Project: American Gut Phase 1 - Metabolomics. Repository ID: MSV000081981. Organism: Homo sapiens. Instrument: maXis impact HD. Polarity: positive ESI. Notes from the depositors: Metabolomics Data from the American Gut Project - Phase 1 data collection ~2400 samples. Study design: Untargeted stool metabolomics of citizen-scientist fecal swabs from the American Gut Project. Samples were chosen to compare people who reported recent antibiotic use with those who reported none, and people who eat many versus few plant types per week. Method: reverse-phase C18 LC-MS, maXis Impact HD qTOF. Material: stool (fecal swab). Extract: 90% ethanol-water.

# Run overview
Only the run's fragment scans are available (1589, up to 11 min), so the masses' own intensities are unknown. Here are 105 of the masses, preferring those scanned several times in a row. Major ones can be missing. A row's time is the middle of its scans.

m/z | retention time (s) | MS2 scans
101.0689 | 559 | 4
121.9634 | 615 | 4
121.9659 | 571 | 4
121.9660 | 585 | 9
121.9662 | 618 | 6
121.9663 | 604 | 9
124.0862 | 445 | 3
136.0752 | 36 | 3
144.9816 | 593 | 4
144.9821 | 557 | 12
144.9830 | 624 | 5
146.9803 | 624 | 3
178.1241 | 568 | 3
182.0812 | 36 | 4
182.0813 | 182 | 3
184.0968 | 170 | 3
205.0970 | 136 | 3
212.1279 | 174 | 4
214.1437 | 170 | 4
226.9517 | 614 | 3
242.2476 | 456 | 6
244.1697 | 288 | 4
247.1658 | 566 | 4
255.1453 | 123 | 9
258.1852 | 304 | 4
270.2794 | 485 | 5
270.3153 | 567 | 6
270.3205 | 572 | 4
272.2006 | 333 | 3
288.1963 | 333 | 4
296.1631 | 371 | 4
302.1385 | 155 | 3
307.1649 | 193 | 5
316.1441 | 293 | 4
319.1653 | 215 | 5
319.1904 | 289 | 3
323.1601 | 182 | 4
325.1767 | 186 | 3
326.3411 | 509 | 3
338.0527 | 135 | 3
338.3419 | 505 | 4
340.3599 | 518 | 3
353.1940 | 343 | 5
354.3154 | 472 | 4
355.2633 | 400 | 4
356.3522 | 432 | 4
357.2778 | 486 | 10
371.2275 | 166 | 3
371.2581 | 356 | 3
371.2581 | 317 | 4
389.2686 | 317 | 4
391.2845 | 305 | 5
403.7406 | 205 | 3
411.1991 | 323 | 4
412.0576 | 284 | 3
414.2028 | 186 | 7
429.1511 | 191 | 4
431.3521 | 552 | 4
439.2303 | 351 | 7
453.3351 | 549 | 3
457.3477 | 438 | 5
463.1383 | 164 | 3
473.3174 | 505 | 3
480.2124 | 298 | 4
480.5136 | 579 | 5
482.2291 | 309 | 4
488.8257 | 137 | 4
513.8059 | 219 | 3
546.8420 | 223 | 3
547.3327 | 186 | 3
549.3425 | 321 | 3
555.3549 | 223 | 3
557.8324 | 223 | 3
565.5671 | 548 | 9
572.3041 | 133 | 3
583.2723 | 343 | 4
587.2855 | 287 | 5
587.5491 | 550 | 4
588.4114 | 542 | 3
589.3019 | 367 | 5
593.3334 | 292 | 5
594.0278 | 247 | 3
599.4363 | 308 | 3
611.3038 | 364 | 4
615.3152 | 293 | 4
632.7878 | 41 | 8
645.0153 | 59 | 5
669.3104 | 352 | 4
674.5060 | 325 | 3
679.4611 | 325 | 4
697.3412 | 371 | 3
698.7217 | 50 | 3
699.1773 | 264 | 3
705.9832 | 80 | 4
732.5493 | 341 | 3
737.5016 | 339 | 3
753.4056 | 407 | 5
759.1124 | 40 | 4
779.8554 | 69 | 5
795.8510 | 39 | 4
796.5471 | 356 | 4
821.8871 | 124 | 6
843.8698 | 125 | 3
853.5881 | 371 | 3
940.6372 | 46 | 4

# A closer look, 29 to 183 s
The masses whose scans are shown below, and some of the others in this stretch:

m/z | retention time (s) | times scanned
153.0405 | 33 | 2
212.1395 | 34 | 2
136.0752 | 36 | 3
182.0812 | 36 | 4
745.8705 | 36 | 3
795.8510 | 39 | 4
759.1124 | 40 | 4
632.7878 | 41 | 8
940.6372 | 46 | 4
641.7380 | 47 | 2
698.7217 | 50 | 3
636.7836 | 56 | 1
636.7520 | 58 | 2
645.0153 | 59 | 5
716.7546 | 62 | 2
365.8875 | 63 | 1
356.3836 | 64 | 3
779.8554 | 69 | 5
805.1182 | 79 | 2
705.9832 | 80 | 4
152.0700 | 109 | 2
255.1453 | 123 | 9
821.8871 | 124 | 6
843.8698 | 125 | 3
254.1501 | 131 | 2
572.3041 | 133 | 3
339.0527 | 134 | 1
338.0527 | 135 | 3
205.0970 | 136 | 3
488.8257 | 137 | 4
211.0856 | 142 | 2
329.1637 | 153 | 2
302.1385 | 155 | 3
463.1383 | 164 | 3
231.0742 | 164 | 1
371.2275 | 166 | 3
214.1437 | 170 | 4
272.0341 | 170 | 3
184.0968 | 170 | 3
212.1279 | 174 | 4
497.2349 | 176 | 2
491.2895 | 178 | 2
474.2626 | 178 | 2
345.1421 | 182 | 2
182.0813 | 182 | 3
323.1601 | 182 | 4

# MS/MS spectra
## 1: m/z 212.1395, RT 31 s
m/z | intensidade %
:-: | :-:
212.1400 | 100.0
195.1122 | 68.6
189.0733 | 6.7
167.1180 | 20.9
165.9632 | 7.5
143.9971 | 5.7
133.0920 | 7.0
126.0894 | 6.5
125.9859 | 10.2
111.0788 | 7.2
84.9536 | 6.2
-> Composition C10H18N3O2+; not identified further. This scan alone may not settle the call. Estimated probability 0.96.
Peak formulas, by exact mass: 167.1180 C9H15N2O+ (loss of CH3NO); 195.1122 C10H15N2O2+ (loss of NH3); 212.1400 C10H18N3O2+ (precursor)
Ranked candidates for C10H17N3O2 [M+H]+: 12% NCCCC1NC(=O)C2CCCN2C1=O; 88% not listed

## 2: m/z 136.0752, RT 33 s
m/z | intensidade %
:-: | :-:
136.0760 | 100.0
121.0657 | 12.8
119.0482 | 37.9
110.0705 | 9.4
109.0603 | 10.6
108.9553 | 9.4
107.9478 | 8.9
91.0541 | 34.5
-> Composition C8H10NO+; not identified further. This scan alone may not settle the call. Estimated probability 0.98.
Peak formulas, by exact mass: 91.0541 C7H7+ (loss of CH3NO); 119.0482 C8H7O+ (loss of NH3); 136.0760 C8H10NO+ (precursor)

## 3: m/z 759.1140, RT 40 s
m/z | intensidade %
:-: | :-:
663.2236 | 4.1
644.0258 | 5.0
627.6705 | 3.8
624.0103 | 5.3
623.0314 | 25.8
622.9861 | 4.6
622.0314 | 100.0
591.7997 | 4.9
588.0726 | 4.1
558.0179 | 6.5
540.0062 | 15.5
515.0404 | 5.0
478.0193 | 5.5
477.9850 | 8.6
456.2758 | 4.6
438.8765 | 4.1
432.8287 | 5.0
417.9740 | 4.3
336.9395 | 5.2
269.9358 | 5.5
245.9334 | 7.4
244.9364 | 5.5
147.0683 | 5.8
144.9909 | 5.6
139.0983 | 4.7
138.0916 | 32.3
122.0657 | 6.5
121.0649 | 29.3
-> By mass alone: 138.0916 C8H12NO+, 121.0649 C8H9O+. No formula scored well. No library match.

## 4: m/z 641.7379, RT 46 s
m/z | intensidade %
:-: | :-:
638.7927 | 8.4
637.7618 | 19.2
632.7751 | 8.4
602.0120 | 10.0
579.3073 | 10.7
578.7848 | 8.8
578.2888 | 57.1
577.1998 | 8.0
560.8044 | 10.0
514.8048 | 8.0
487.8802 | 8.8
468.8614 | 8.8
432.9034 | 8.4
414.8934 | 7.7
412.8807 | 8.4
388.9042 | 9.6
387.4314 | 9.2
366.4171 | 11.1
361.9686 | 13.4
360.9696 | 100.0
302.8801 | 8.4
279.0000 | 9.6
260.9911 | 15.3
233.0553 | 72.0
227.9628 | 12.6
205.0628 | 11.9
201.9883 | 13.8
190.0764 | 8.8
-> Reads as inorganic or metal-containing ion. Estimated probability 0.65.

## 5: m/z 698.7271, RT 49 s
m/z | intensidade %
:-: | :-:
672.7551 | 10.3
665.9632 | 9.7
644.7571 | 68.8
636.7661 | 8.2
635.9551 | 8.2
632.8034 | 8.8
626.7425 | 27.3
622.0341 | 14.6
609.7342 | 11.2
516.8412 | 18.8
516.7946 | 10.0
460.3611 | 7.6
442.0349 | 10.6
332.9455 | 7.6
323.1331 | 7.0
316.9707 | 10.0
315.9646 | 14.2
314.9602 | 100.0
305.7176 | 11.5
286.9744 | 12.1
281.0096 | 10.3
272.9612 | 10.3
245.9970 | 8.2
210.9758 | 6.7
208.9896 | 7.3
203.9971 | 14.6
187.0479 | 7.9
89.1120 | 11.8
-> Reads as inorganic or metal-containing ion. Estimated probability 0.65.

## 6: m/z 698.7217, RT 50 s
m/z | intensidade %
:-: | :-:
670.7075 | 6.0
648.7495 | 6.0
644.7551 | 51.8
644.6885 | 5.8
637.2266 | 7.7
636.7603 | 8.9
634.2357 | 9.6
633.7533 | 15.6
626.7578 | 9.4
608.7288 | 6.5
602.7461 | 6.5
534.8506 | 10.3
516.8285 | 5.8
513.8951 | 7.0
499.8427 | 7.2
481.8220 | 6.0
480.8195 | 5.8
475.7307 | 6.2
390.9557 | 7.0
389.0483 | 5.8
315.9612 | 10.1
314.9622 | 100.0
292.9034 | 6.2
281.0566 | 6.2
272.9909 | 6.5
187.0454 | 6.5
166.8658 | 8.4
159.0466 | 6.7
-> Reads as inorganic or metal-containing ion. Estimated probability 0.65.

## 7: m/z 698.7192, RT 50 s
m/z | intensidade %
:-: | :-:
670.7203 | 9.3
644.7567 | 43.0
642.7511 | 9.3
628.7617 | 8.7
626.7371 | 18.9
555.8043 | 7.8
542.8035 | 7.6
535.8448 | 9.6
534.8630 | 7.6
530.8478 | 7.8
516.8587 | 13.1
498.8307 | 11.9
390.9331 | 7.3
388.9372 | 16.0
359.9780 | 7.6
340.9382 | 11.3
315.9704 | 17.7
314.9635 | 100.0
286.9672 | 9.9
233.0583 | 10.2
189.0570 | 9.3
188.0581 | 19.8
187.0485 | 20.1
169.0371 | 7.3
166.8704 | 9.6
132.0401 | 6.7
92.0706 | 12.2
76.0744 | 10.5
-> Reads as inorganic or metal-containing ion. Estimated probability 0.65.

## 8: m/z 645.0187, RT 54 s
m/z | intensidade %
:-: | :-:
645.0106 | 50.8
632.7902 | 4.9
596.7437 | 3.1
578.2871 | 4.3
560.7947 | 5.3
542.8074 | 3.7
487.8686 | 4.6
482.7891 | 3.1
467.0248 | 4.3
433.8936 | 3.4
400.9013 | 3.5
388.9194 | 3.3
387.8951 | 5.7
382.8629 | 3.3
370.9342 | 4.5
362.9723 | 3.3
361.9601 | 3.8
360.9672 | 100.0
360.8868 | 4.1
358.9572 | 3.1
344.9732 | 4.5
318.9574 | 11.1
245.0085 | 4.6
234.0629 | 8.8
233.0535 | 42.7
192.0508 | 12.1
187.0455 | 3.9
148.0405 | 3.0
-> Reads as inorganic or metal-containing ion. Estimated probability 0.65.

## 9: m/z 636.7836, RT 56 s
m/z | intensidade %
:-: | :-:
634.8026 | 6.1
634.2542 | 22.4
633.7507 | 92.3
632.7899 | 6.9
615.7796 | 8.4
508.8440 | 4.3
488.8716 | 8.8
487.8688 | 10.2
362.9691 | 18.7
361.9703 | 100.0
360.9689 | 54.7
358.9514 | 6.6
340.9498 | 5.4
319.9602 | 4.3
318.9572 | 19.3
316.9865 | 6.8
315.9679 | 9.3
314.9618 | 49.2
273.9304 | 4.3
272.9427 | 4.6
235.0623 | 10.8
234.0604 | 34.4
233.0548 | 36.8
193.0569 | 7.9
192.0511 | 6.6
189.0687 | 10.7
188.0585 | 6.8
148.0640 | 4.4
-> Reads as inorganic or metal-containing ion. Estimated probability 0.80.

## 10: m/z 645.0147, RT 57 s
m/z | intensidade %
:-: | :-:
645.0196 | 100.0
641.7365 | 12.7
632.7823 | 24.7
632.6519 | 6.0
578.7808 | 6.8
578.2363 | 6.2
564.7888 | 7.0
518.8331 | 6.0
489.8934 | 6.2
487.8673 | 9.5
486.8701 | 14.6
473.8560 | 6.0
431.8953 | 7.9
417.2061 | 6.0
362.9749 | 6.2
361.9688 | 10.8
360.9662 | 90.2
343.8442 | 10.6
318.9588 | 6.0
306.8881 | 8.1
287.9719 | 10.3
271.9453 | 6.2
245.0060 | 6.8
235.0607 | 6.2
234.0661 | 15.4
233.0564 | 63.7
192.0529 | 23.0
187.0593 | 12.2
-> Reads as inorganic or metal-containing ion. Estimated probability 0.65.

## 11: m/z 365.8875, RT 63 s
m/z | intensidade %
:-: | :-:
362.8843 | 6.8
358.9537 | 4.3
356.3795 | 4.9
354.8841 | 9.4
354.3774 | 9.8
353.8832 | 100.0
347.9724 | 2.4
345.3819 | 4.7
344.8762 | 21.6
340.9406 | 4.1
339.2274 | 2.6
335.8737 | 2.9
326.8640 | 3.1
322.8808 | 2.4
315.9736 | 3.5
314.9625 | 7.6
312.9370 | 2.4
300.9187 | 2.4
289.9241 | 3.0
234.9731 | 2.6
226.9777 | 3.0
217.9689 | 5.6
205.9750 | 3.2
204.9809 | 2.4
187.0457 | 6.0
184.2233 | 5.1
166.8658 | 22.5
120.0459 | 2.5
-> Reads as inorganic or metal-containing ion. Estimated probability 0.65.

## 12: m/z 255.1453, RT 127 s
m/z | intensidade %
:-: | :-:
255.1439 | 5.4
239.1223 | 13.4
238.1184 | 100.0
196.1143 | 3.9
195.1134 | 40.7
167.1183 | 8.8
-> Likely formula C11H18N4O3 ([M+H]+, ion C11H19N4O3+). Estimated probability 0.78.
Peak formulas, by exact mass: 167.1183 C9H15N2O+ (loss of C2H4N2O2); 195.1134 C10H15N2O2+ (loss of CH4N2O); 238.1184 C11H16N3O3+ (loss of NH3); 255.1439 C11H19N4O3+ (precursor)
Ranked candidates for C11H18N4O3 [M+H]+: 22% NC(=O)NCCCC1NC(=O)C2CCCN2C1=O (in silico); 78% not listed

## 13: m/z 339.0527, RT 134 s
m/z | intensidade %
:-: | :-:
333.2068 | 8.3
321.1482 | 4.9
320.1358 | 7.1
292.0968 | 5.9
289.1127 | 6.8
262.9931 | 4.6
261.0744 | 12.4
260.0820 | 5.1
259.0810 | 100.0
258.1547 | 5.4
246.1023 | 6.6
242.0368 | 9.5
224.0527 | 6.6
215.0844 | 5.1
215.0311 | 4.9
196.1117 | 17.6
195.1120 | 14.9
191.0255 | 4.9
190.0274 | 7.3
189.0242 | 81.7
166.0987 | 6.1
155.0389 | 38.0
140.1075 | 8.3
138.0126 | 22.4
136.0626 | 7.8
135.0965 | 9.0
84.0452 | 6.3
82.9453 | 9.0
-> By mass alone: 84.0452 C4H6NO+. No formula scored well. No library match.

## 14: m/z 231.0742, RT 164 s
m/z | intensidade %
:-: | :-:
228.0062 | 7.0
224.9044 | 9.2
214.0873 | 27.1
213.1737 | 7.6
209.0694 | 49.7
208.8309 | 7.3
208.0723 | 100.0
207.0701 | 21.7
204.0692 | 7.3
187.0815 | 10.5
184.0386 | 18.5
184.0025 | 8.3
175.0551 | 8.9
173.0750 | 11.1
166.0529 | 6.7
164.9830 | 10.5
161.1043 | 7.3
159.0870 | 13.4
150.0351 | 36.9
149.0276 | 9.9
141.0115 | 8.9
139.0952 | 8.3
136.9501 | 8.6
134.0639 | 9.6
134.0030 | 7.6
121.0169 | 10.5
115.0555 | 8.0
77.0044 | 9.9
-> Best ion formula, uncertain: C10H12N2NaO3+. Another ion of the same compound would help confirm this. Some main peaks are unassigned, so the spectrum may be mixed.

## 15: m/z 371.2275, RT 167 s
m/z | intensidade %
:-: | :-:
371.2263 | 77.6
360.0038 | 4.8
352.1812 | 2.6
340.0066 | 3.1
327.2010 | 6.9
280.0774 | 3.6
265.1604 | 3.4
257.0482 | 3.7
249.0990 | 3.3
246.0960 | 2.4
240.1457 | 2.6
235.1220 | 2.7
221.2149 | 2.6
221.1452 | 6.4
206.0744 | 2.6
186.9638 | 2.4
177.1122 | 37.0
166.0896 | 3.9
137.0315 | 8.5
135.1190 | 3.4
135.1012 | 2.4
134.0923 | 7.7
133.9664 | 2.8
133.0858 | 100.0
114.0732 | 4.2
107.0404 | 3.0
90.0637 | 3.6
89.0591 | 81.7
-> Composition C16H35O9+; not identified further. This scan alone may not settle the call. Estimated probability 0.96.
Peak formulas, by exact mass: 89.0591 C4H9O2+; 327.2010 C14H31O8+ (loss of C2H4O); 371.2263 C16H35O9+ (precursor)

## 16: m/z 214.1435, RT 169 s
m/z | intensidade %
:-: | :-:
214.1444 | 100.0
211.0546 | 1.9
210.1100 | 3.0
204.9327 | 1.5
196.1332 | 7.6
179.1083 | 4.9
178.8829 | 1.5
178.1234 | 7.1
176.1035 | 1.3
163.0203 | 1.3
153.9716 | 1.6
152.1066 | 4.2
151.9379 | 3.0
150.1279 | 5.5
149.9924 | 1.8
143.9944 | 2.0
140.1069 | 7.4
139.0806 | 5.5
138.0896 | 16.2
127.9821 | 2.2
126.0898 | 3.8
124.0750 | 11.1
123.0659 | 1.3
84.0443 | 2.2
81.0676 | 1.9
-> Composition C11H20NO3+; not identified further. This scan alone may not settle the call.

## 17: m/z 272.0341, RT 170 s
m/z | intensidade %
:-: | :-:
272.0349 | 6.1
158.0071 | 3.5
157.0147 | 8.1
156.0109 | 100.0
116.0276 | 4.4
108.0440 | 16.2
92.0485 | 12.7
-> By mass alone: 92.0485 C6H6N+. Formula candidates: C9H10N3O5S+ 0.48. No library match.

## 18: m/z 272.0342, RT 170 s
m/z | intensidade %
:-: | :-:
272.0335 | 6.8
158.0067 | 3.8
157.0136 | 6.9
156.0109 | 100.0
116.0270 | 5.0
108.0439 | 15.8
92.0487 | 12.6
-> By mass alone: 92.0487 C6H6N+. Formula candidates: C9H10N3O5S+ 0.36. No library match.

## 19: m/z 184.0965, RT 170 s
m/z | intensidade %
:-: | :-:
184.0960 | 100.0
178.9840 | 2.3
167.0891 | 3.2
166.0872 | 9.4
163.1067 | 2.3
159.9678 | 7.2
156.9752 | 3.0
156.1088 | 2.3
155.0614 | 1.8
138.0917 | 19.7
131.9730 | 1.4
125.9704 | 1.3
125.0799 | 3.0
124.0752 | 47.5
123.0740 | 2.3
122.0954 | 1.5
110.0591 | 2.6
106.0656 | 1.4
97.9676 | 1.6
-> Likely formula C9H13NO3 ([M+H]+, ion C9H14NO3+). This scan alone may not settle the call. Estimated probability 0.85.
Peak formulas, by exact mass: 110.0591 C6H8NO+ (loss of C3H6O2); 124.0752 C7H10NO+ (loss of C2H4O2); 138.0917 C8H12NO+ (loss of CH2O2); 184.0960 C9H14NO3+ (precursor)
Ranked candidates for C9H13NO3 [M+H]+: 6% CC1(C)OC(=O)C2C(=O)NCCC21; 4% O=C(O)CC12CCCN1C(=O)CC2 (in silico); 90% not listed

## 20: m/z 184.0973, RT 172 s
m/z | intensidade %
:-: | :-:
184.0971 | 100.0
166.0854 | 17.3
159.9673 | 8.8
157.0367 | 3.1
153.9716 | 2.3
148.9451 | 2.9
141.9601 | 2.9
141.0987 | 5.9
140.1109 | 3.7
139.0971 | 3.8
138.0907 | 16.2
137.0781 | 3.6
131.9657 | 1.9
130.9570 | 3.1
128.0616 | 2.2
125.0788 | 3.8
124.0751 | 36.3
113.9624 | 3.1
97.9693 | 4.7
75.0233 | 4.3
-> Likely formula C9H13NO3 ([M+H]+, ion C9H14NO3+). This scan alone may not settle the call. Estimated probability 0.84.
Peak formulas, by exact mass: 124.0751 C7H10NO+ (loss of C2H4O2); 138.0907 C8H12NO+ (loss of CH2O2); 166.0854 C9H12NO2+ (loss of H2O); 184.0971 C9H14NO3+ (precursor)
Ranked candidates for C9H13NO3 [M+H]+: 6% CC1(C)OC(=O)C2C(=O)NCCC21; 4% O=C(O)CC12CCCN1C(=O)CC2 (in silico); 90% not listed

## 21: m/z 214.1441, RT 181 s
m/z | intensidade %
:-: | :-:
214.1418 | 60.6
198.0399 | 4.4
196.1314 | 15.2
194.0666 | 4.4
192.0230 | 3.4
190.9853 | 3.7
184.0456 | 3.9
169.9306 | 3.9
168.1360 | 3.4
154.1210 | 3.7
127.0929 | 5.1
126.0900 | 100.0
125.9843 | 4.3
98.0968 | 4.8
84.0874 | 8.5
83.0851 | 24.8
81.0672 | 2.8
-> Composition C11H20NO3+; not identified further. This scan alone may not settle the call.

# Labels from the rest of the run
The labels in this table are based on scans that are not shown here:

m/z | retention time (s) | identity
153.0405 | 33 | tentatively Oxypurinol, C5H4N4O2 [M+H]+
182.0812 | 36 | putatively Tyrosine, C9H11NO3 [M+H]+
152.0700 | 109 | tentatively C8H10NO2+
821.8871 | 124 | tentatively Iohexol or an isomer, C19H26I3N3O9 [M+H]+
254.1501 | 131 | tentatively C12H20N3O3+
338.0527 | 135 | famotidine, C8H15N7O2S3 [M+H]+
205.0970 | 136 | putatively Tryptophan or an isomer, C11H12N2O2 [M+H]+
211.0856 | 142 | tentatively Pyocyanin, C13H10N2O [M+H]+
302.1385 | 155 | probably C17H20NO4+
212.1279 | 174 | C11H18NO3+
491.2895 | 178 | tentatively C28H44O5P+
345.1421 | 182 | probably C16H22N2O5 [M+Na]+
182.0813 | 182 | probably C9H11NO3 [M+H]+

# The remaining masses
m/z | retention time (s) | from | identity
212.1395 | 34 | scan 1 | probably C10H18N3O2+
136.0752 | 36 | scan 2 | probably C8H10NO+
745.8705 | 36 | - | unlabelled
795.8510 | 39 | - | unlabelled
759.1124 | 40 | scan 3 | unlabelled
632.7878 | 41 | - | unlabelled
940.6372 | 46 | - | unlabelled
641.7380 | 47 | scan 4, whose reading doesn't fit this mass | unlabelled
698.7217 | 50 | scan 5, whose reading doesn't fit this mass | unlabelled
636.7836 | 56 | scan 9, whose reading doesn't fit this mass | unlabelled
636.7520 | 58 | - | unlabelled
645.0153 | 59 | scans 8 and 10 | probably an inorganic or metal-containing ion
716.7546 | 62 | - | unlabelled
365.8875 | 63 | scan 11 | probably an inorganic or metal-containing ion
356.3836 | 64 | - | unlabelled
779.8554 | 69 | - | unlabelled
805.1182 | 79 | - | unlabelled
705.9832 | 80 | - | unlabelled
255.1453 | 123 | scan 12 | probably C11H18N4O3 [M+H]+
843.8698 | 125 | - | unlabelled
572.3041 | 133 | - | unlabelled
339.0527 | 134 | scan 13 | unlabelled
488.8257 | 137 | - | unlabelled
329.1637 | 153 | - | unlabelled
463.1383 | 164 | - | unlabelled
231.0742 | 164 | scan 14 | tentatively C10H12N2NaO3+ (the spectrum may be mixed)
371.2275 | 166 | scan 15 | probably C16H35O9+
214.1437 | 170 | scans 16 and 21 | probably C11H20NO3+
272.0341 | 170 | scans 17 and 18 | unlabelled
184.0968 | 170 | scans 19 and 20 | probably C9H13NO3 [M+H]+
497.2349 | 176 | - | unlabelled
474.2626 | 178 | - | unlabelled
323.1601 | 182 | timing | probably [M+H]+ of the molecule that gives 345.1421 (C16H22N2O5)

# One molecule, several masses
- At 182 s, 2 masses probably come from one molecule, C16H22N2O5: 345.1421 [M+Na]+ and 323.1601 [M+H]+.